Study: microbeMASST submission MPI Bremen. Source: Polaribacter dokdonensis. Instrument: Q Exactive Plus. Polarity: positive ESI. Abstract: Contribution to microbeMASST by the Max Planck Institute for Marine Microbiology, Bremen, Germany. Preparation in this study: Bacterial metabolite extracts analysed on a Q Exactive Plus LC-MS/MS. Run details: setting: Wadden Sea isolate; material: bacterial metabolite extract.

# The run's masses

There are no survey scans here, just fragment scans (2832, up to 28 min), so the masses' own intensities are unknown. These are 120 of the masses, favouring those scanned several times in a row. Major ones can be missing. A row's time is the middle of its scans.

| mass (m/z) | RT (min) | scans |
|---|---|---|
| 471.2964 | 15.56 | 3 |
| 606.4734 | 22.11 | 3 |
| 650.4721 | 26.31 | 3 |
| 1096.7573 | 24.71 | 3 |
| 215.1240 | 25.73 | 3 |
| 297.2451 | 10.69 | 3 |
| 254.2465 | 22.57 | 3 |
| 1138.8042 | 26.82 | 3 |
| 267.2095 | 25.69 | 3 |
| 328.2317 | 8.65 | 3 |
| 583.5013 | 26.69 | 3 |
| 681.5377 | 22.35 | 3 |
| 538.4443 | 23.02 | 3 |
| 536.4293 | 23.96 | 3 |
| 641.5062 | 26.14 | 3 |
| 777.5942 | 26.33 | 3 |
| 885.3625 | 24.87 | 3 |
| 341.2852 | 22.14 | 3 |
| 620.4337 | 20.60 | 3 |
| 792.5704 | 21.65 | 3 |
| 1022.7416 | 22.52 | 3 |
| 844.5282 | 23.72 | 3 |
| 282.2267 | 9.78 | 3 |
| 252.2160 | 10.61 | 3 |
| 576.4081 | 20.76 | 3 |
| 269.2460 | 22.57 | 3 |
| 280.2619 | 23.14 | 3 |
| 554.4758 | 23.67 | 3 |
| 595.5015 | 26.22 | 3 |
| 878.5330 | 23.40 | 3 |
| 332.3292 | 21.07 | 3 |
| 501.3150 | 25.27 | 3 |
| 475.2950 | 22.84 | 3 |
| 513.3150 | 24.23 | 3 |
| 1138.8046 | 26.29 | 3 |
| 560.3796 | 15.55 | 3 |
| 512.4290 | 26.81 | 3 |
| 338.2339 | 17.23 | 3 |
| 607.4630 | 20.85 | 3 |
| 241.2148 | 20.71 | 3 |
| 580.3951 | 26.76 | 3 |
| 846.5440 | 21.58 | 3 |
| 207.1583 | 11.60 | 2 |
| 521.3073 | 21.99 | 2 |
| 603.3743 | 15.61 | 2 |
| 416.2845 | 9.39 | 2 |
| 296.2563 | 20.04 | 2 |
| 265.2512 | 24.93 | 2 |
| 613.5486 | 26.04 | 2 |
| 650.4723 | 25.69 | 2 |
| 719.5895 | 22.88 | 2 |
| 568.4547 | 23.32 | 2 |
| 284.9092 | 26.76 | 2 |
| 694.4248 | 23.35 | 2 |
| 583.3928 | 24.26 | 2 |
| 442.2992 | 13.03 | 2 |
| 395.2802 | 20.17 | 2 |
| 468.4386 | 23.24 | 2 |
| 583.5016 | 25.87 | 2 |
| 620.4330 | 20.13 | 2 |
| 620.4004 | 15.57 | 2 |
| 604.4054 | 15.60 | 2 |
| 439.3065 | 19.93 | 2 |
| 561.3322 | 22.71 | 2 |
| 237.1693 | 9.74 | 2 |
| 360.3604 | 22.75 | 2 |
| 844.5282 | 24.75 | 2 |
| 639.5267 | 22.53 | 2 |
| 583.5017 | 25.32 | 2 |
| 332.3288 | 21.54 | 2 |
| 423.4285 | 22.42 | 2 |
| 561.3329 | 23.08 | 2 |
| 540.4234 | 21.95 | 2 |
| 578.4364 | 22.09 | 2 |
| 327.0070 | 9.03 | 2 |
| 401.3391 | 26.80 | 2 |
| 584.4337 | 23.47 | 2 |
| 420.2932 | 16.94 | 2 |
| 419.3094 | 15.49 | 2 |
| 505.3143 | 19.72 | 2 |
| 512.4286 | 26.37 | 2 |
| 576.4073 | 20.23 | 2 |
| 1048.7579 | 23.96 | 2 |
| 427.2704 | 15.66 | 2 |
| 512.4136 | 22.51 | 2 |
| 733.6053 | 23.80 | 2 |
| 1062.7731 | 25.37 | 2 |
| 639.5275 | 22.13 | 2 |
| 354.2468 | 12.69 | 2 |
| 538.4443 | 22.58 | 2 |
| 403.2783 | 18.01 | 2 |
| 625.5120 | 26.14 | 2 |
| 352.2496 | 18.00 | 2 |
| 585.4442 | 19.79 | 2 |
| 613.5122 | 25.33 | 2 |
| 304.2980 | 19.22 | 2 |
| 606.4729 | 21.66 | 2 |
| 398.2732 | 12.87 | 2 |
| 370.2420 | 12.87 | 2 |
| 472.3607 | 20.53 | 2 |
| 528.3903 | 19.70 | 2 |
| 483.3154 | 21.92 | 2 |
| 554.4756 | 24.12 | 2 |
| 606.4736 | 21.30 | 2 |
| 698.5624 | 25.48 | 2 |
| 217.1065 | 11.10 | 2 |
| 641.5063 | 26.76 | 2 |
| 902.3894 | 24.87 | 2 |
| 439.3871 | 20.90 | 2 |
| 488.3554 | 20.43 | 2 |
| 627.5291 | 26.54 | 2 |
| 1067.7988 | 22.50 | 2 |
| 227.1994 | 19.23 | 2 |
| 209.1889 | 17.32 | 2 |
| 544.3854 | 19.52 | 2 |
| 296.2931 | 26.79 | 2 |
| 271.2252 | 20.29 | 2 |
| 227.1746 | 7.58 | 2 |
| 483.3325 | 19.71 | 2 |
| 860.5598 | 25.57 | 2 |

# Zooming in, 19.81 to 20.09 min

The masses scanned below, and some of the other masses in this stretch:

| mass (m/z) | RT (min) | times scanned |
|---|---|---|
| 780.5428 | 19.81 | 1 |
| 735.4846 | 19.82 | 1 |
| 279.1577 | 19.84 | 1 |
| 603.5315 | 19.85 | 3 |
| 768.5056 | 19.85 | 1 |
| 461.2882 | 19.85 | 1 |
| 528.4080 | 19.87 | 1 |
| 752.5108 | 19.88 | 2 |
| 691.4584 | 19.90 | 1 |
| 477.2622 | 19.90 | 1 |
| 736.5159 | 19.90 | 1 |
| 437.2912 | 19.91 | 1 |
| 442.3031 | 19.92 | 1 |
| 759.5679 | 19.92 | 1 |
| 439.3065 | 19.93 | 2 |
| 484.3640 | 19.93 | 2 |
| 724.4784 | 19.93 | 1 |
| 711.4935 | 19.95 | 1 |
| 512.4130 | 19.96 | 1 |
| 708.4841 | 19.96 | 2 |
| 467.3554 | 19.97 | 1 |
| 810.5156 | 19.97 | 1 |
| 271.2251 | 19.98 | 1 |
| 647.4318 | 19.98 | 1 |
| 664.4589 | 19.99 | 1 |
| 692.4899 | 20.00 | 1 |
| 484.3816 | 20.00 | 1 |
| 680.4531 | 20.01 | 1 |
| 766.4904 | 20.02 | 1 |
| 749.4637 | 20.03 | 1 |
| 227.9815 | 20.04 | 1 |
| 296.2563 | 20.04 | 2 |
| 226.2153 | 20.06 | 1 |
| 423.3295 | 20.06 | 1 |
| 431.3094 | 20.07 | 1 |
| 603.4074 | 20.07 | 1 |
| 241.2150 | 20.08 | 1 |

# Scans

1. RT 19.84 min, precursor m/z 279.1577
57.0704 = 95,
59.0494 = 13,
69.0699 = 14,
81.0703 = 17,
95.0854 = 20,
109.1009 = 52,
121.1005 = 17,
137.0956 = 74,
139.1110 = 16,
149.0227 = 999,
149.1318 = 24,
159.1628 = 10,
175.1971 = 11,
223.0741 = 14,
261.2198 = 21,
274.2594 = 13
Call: C16H23O4+; most likely C16H22O4 as [M+H]+. No structure assigned. Confidence 0.97. Likely class: Benzene and substituted derivatives.
Fragment ions:
  m/z 57.0704 C4H9+
  m/z 109.1009 C8H13+
  m/z 137.0956 C9H13O+
  m/z 149.0227 C8H5O3+

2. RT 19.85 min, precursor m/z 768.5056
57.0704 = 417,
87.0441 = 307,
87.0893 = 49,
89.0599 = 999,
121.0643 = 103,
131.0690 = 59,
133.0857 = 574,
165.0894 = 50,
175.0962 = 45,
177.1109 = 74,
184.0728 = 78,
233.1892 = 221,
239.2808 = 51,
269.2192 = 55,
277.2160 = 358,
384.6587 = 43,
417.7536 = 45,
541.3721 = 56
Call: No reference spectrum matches. No formula scored well. Fragments with one fitting formula: 133.0857 C6H13O3+, 121.0643 C8H9O+, 89.0599 C4H9O2+, 87.0441 C4H7O2+, 57.0704 C4H9+. Commonly read as 133.0857 (polyethylene glycol unit), 89.0599 (polyethylene glycol unit), though other structures fit.

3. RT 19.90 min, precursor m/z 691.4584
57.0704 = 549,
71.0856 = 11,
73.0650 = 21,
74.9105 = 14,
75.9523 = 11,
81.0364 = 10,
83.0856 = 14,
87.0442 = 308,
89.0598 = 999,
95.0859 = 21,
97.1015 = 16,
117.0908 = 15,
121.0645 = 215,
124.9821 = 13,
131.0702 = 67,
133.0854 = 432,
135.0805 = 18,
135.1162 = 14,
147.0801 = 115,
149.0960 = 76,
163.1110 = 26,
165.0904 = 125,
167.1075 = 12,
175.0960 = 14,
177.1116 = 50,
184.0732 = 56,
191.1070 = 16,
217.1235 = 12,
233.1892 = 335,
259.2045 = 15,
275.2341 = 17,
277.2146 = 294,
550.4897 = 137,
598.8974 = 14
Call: Tentatively Octoxynol-11, CC(C)(C)CC(C)(C)c1ccc(OCCOCCOCCOCCOCCOCCOCCOCCOCCOCCOCCO)cc1 (C36H66O12, [M+H]+). Confidence 0.53. Likely class: Benzene and substituted derivatives.
Fragment ions:
  m/z 57.0704 C4H9+
  m/z 87.0442 C4H7O2+
  m/z 89.0598 C4H9O2+
  m/z 121.0645 C8H9O+
  m/z 131.0702 C6H11O3+
  m/z 133.0854 C6H13O3+
  m/z 147.0801 C10H11O+
  m/z 149.0960 C10H13O+
  m/z 165.0904 C10H13O2+
  m/z 177.1116 C8H17O4+
  m/z 233.1892 C16H25O+
Possible structures for C36H66O12 [M+H]+ (probability):
  0.53 Octoxynol-11, CC(C)(C)CC(C)(C)c1ccc(OCCOCCOCCOCCOCCOCCOCCOCCOCCOCCOCCO)cc1
  0.05 CCCCCCCCc1ccc(OCCOCCOCCOCCOCCOCCOCCOCCOCCOCCOCCO)cc1
  0.42 not listed

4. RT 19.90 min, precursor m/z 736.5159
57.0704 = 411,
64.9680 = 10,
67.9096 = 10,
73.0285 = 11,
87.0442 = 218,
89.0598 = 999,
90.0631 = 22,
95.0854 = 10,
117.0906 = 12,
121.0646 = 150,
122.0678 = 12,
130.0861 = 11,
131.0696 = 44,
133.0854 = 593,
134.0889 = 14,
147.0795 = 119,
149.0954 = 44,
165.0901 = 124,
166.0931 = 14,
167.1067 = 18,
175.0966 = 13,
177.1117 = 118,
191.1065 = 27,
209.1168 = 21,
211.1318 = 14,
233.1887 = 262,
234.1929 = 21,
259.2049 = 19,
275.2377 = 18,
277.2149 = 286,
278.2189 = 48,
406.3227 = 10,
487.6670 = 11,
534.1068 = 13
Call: Tentative composition C38H74NO12+. Confidence 0.57.
Fragment ions:
  m/z 57.0704 C4H9+
  m/z 87.0442 C4H7O2+
  m/z 89.0598 C4H9O2+
  m/z 121.0646 C8H9O+
  m/z 131.0696 C6H11O3+
  m/z 133.0854 C6H13O3+
  m/z 147.0795 C10H11O+
  m/z 149.0954 C10H13O+
  m/z 165.0901 C10H13O2+
  m/z 177.1117 C8H17O4+
  m/z 277.2149 C18H29O2+
Possible structures for C38H70O12 [M+NH4]+ (probability):
  0.17 CCOCCOCCOCCOCCOCCOCCOCCOCCOCCOCCOCCOc1ccc(C(C)(C)CC(C)(C)C)cc1 (in silico)
  0.83 not listed

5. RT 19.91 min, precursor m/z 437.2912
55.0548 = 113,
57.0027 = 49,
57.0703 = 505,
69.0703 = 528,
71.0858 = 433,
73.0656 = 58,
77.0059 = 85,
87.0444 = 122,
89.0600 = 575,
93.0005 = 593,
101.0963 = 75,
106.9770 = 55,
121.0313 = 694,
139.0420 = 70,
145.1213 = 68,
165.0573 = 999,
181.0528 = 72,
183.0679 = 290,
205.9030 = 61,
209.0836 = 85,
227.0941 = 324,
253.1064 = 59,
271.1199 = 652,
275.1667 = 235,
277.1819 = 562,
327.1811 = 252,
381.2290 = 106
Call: Tentative composition C22H45O6S+. Confidence 0.52.
Fragment ions:
  m/z 55.0548 C4H7+
  m/z 57.0703 C4H9+
  m/z 69.0703 C5H9+
  m/z 71.0858 C5H11+
  m/z 73.0656 C4H9O+
  m/z 77.0059 C2H5OS+
  m/z 87.0444 C4H7O2+
  m/z 93.0005 C2H5O2S+
  m/z 101.0963 C6H13O+
  m/z 121.0313 C4H9O2S+
  m/z 139.0420 C4H11O3S+
  m/z 145.1213 C8H17O2+
  m/z 165.0573 C6H13O3S+
  m/z 181.0528 C6H13O4S+
  m/z 183.0679 C6H15O4S+
  m/z 209.0836 C8H17O4S+
  m/z 227.0941 C8H19O5S+
  m/z 271.1199 C10H23O6S+
  m/z 275.1667 C14H27O3S+
  m/z 277.1819 C14H29O3S+
  m/z 381.2290 C18H37O6S+

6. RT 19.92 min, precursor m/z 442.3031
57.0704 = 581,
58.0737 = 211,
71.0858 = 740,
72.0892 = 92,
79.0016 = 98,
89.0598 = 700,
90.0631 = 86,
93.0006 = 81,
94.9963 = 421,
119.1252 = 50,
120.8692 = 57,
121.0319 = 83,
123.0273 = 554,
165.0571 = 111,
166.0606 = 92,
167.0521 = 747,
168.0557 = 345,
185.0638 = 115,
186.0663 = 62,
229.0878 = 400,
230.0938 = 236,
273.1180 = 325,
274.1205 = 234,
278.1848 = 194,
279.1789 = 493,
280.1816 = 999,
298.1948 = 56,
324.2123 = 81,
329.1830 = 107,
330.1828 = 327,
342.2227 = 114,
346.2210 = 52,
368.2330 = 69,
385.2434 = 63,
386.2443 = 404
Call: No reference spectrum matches. No formula scored well. Fragments with one fitting formula: 89.0598 C4H9O2+, 71.0858 C5H11+, 57.0704 C4H9+. Commonly read as 89.0598 (polyethylene glycol unit), though other structures fit.

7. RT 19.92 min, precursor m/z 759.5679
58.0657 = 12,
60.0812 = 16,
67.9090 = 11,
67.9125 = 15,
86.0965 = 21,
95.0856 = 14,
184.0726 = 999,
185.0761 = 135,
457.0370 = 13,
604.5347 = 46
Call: [M+H]+ of C42H80NO8P; a weak lead is PE-NMe(18:1(9Z)/18:1(11Z)), CCCCCCC=CCCCCCCCCCC(=O)OC(COC(=O)CCCCCCCC=CCCCCCCCC)COP(=O)(O)OCCNC or something close to it. Confidence 0.52. Likely class: Glycerophospholipids. The selected precursor is its M+1 isotope peak.

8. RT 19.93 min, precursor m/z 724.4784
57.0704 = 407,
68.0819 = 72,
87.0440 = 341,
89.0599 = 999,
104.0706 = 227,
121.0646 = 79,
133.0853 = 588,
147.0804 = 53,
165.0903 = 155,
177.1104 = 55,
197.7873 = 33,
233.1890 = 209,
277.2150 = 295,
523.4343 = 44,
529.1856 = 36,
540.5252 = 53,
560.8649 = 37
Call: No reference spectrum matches. No formula scored well. Fragments with one fitting formula: 121.0646 C8H9O+, 104.0706 C4H10NO2+, 89.0599 C4H9O2+, 87.0440 C4H7O2+, 57.0704 C4H9+. Commonly read as 89.0599 (polyethylene glycol unit), though other structures fit.

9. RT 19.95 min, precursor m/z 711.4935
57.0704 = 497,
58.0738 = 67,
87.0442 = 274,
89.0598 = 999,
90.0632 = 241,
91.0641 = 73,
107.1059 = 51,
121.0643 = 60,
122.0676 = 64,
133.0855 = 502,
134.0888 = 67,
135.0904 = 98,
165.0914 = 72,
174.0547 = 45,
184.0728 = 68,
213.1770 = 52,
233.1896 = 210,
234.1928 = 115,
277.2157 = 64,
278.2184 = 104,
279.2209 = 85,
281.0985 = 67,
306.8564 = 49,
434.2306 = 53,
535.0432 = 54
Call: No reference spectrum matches. No formula scored well. Fragments with one fitting formula: 165.0914 C10H13O2+, 133.0855 C6H13O3+, 89.0598 C4H9O2+, 87.0442 C4H7O2+, 57.0704 C4H9+. Commonly read as 133.0855 (polyethylene glycol unit), 89.0598 (polyethylene glycol unit), though other structures fit.

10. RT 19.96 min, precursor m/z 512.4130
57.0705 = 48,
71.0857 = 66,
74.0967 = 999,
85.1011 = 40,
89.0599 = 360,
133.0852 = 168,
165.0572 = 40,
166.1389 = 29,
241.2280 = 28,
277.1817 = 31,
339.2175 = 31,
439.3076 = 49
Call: Tentative composition C26H58NO8+. Confidence 0.89. Likely class: Organooxygen compounds.
Fragment ions:
  m/z 57.0705 C4H9+
  m/z 71.0857 C5H11+
  m/z 89.0599 C4H9O2+
  m/z 133.0852 C6H13O3+

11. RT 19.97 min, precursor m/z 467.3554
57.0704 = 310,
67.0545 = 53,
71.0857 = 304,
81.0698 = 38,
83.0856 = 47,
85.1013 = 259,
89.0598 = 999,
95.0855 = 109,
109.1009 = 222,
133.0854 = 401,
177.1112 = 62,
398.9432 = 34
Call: [M+H]+ of C24H50O8; a weak lead is CCCCCCCCCCOCCOCCOCCOCCOCCOCCOCCO or something close to it. Confidence 0.55. Likely class: Organooxygen compounds.
Fragment ions:
  m/z 57.0704 C4H9+
  m/z 67.0545 C5H7+
  m/z 71.0857 C5H11+
  m/z 83.0856 C6H11+
  m/z 85.1013 C6H13+
  m/z 89.0598 C4H9O2+
  m/z 95.0855 C7H11+
  m/z 109.1009 C8H13+
  m/z 133.0854 C6H13O3+
  m/z 177.1112 C8H17O4+

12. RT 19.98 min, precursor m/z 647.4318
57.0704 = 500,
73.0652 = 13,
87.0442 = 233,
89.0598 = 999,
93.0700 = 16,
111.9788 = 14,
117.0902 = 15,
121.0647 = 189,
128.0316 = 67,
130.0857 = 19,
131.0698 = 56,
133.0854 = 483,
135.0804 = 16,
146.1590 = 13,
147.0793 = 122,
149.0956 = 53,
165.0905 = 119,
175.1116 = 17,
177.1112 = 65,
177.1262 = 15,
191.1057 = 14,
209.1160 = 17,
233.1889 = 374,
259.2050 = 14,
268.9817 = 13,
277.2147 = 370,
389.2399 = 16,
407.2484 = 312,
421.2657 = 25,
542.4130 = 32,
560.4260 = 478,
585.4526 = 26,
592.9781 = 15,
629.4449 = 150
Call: C34H63O11+; most likely C34H62O11 as [M+H]+. No structure assigned. Confidence 0.90.
Fragment ions:
  m/z 57.0704 C4H9+
  m/z 87.0442 C4H7O2+
  m/z 89.0598 C4H9O2+
  m/z 121.0647 C8H9O+
  m/z 131.0698 C6H11O3+
  m/z 133.0854 C6H13O3+
  m/z 147.0793 C10H11O+
  m/z 149.0956 C10H13O+
  m/z 165.0905 C10H13O2+
  m/z 177.1112 C8H17O4+
  m/z 233.1889 C16H25O+
Possible structures for C34H62O11 [M+H]+ (probability):
  0.46 Oxtoxynol-10, CC(C)(C)CC(C)(C)c1ccc(OCCOCCOCCOCCOCCOCCOCCOCCOCCOCCO)cc1
  0.54 not listed

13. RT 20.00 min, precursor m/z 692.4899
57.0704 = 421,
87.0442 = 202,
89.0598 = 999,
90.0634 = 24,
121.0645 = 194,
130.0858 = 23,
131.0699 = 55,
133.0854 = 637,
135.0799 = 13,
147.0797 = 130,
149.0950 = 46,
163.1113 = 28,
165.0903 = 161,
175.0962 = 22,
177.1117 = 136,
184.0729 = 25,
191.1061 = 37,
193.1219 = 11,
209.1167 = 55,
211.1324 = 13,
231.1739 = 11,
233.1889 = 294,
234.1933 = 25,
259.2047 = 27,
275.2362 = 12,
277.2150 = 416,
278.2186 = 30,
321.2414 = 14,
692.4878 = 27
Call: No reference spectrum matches. No formula scored well. Fragments with one fitting formula: 131.0699 C6H11O3+, 121.0645 C8H9O+, 89.0598 C4H9O2+, 87.0442 C4H7O2+, 57.0704 C4H9+. Commonly read as 89.0598 (polyethylene glycol unit), though other structures fit.

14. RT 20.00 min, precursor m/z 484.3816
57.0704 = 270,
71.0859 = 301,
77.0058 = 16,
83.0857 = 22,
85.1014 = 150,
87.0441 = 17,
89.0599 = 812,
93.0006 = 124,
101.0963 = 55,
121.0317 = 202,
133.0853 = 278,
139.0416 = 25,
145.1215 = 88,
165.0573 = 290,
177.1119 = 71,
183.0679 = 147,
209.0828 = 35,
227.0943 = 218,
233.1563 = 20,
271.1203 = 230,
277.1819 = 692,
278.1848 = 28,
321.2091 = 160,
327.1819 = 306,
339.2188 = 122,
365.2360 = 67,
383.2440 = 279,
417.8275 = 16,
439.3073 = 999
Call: Elutes with scan 11, and together they fit one molecule, C24H50O8, as [M+H]+ there and [M+NH4]+ here. The ion is then C24H54NO8+.

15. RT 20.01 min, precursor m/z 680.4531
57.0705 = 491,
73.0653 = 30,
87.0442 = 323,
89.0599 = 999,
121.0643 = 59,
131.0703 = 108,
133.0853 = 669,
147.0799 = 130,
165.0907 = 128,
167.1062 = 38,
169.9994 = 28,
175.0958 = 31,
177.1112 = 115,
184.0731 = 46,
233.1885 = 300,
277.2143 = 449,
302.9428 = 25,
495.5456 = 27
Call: Tentative composition C34H66NO12+. Confidence 0.58.
Fragment ions:
  m/z 57.0705 C4H9+
  m/z 87.0442 C4H7O2+
  m/z 89.0599 C4H9O2+
  m/z 121.0643 C8H9O+
  m/z 131.0703 C6H11O3+
  m/z 133.0853 C6H13O3+
  m/z 147.0799 C10H11O+
  m/z 165.0907 C10H13O2+
  m/z 177.1112 C8H17O4+

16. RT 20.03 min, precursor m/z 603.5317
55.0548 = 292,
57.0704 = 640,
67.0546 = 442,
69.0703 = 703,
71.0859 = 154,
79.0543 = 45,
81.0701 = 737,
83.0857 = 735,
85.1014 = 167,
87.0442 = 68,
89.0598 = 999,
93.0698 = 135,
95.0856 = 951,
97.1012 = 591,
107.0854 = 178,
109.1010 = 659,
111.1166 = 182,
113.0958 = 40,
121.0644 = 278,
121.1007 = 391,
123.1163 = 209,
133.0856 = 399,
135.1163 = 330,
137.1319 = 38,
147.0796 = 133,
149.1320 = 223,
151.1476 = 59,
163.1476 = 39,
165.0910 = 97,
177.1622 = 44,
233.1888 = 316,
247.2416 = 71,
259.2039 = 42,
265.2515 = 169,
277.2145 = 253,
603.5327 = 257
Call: Tentative composition C39H71O4+.
Fragment ions:
  m/z 55.0548 C4H7+
  m/z 57.0704 C4H9+
  m/z 67.0546 C5H7+
  m/z 69.0703 C5H9+
  m/z 71.0859 C5H11+
  m/z 79.0543 C6H7+
  m/z 81.0701 C6H9+
  m/z 83.0857 C6H11+
  m/z 85.1014 C6H13+
  m/z 87.0442 C4H7O2+
  m/z 93.0698 C7H9+
  m/z 95.0856 C7H11+
  m/z 97.1012 C7H13+
  m/z 107.0854 C8H11+
  m/z 109.1010 C8H13+
  m/z 111.1166 C8H15+
  m/z 113.0958 C7H13O+
  m/z 121.0644 C8H9O+
  m/z 121.1007 C9H13+
  m/z 123.1163 C9H15+
  m/z 135.1163 C10H15+
  m/z 147.0796 C10H11O+
  m/z 149.1320 C11H17+
  m/z 151.1476 C11H19+
  m/z 165.0910 C10H13O2+
  m/z 247.2416 C18H31+
  m/z 265.2515 C18H33O+
  m/z 603.5327 C39H71O4+ (precursor)

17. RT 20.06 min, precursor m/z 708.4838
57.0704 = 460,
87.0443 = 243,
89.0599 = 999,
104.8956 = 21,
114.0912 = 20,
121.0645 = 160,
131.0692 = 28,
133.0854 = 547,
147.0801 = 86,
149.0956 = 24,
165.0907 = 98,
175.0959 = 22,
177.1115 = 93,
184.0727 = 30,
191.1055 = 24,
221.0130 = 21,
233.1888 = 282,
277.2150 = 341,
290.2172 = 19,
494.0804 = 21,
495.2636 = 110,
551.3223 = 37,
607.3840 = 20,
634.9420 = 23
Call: Elutes with scan 3, and together they fit one molecule, C36H66O12, as [M+H]+ there and [M+NH4]+ here. Likely Octoxynol-11, CC(C)(C)CC(C)(C)c1ccc(OCCOCCOCCOCCOCCOCCOCCOCCOCCOCCOCCO)cc1 (C36H66O12, [M+NH4]+). Confidence 0.75. Likely class: Benzene and substituted derivatives.
Fragment ions:
  m/z 57.0704 C4H9+ (piece *C(C)(C)C)
  m/z 87.0443 C4H7O2+
  m/z 89.0599 C4H9O2+ (piece *CCOCCO)
  m/z 121.0645 C8H9O+
  m/z 133.0854 C6H13O3+ (piece *CCOCCOCCO)
  m/z 147.0801 C10H11O+
  m/z 165.0907 C10H13O2+
  m/z 177.1115 C8H17O4+ (piece *CCOCCOCCOCCO)
  m/z 233.1888 C16H25O+ (piece *CCOc1ccc(C(C)(C)CC(C)(C)C)cc1)
  m/z 277.2150 C18H29O2+ (piece *CCOCCOc1ccc(C(C)(C)CC(C)(C)C)cc1)
Possible structures for C36H66O12 [M+NH4]+ (probability):
  0.75 Octoxynol-11, CC(C)(C)CC(C)(C)c1ccc(OCCOCCOCCOCCOCCOCCOCCOCCOCCOCCOCCO)cc1
  0.03 CCCCCCCCc1ccc(OCCOCCOCCOCCOCCOCCOCCOCCOCCOCCOCCO)cc1
  0.22 not listed

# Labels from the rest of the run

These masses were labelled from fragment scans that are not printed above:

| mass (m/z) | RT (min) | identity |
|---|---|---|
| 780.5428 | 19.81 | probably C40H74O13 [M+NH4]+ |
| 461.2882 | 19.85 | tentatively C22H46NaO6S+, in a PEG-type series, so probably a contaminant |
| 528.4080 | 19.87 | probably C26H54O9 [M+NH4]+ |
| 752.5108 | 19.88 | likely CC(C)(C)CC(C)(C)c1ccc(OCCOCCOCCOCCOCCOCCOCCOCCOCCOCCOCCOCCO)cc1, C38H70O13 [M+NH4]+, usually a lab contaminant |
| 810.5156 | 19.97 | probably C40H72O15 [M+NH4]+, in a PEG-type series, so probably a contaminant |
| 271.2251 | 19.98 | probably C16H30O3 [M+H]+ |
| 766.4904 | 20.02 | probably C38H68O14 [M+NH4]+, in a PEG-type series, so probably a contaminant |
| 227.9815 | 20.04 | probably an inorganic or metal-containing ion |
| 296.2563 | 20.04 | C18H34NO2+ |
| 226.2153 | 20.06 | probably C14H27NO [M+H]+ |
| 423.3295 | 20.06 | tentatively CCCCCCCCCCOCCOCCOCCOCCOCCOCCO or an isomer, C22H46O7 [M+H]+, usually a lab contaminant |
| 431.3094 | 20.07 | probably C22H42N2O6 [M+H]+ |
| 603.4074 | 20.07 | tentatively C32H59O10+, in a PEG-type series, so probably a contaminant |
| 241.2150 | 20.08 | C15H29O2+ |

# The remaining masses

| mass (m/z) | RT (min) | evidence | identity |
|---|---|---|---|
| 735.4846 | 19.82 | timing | probably [M+H]+ of the molecule that gives 752.5108 (C38H70O13), usually a lab contaminant |
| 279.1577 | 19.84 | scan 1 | probably C16H22O4 [M+H]+ |
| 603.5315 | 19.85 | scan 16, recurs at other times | tentatively C39H71O4+ (perhaps background, or a peak's tail) |
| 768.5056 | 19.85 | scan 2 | unassigned |
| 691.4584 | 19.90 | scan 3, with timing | probably [M+H]+ of the molecule that gives 708.4841 (likely Octoxynol-11), usually a lab contaminant |
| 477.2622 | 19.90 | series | probably a PEG-type polymer or detergent, one of a series 44.026 Da apart in neutral mass |
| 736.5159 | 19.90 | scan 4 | tentatively C38H74NO12+ |
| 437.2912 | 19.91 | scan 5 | tentatively C22H45O6S+ |
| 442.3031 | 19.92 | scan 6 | unassigned |
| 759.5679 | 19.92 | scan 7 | perhaps an isotope peak of C42H81NO8P+ |
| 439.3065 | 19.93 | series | probably a PEG-type polymer or detergent, one of a series 44.026 Da apart in neutral mass |
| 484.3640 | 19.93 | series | probably a PEG-type polymer or detergent, one of a series 44.026 Da apart in neutral mass |
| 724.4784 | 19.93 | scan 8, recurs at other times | unassigned (perhaps background, or a peak's tail) |
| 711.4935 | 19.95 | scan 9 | unassigned |
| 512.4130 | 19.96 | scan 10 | tentatively C26H58NO8+ |
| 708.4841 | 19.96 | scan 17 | likely Octoxynol-11, C36H66O12 [M+NH4]+, usually a lab contaminant |
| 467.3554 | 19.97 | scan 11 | tentatively CCCCCCCCCCOCCOCCOCCOCCOCCOCCOCCO or an isomer, C24H50O8 [M+H]+, usually a lab contaminant |
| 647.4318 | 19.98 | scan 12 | probably C34H62O11 [M+H]+, in a PEG-type series, so probably a contaminant |
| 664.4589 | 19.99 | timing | probably [M+NH4]+ of the molecule that gives 647.4318 (C34H62O11), in a PEG-type series, so probably a contaminant |
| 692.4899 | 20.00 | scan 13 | unassigned |
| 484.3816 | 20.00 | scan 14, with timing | probably [M+NH4]+ of the molecule that gives 467.3554 (tentatively CCCCCCCCCCOCCOCCOCCOCCOCCOCCOCCO or an isomer), usually a lab contaminant |
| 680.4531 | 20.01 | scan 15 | tentatively C34H66NO12+ |
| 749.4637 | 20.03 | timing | probably [M+H]+ of the molecule that gives 766.4904 (C38H68O14), in a PEG-type series, so probably a contaminant |

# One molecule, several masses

- At 19.88 min, 2 masses probably come from one molecule, likely CC(C)(C)CC(C)(C)c1ccc(OCCOCCOCCOCCOCCOCCOCCOCCOCCOCCOCCOCCO)cc1 (C38H70O13), usually a lab contaminant: 752.5108 [M+NH4]+ and 735.4846 [M+H]+.
- At 19.96 min, 2 masses probably come from one molecule, likely Octoxynol-11 (C36H66O12), usually a lab contaminant: 708.4841 [M+NH4]+ and 691.4584 [M+H]+.
- At 19.97 min, 2 masses probably come from one molecule, tentatively CCCCCCCCCCOCCOCCOCCOCCOCCOCCOCCO or an isomer (C24H50O8), usually a lab contaminant: 467.3554 [M+H]+ and 484.3816 [M+NH4]+.
- At 19.98 min, 2 masses probably come from one molecule, C34H62O11, in a PEG-type series, so probably a contaminant: 647.4318 [M+H]+ and 664.4589 [M+NH4]+.
- At 20.02 min, 2 masses probably come from one molecule, C38H68O14, in a PEG-type series, so probably a contaminant: 766.4904 [M+NH4]+ and 749.4637 [M+H]+.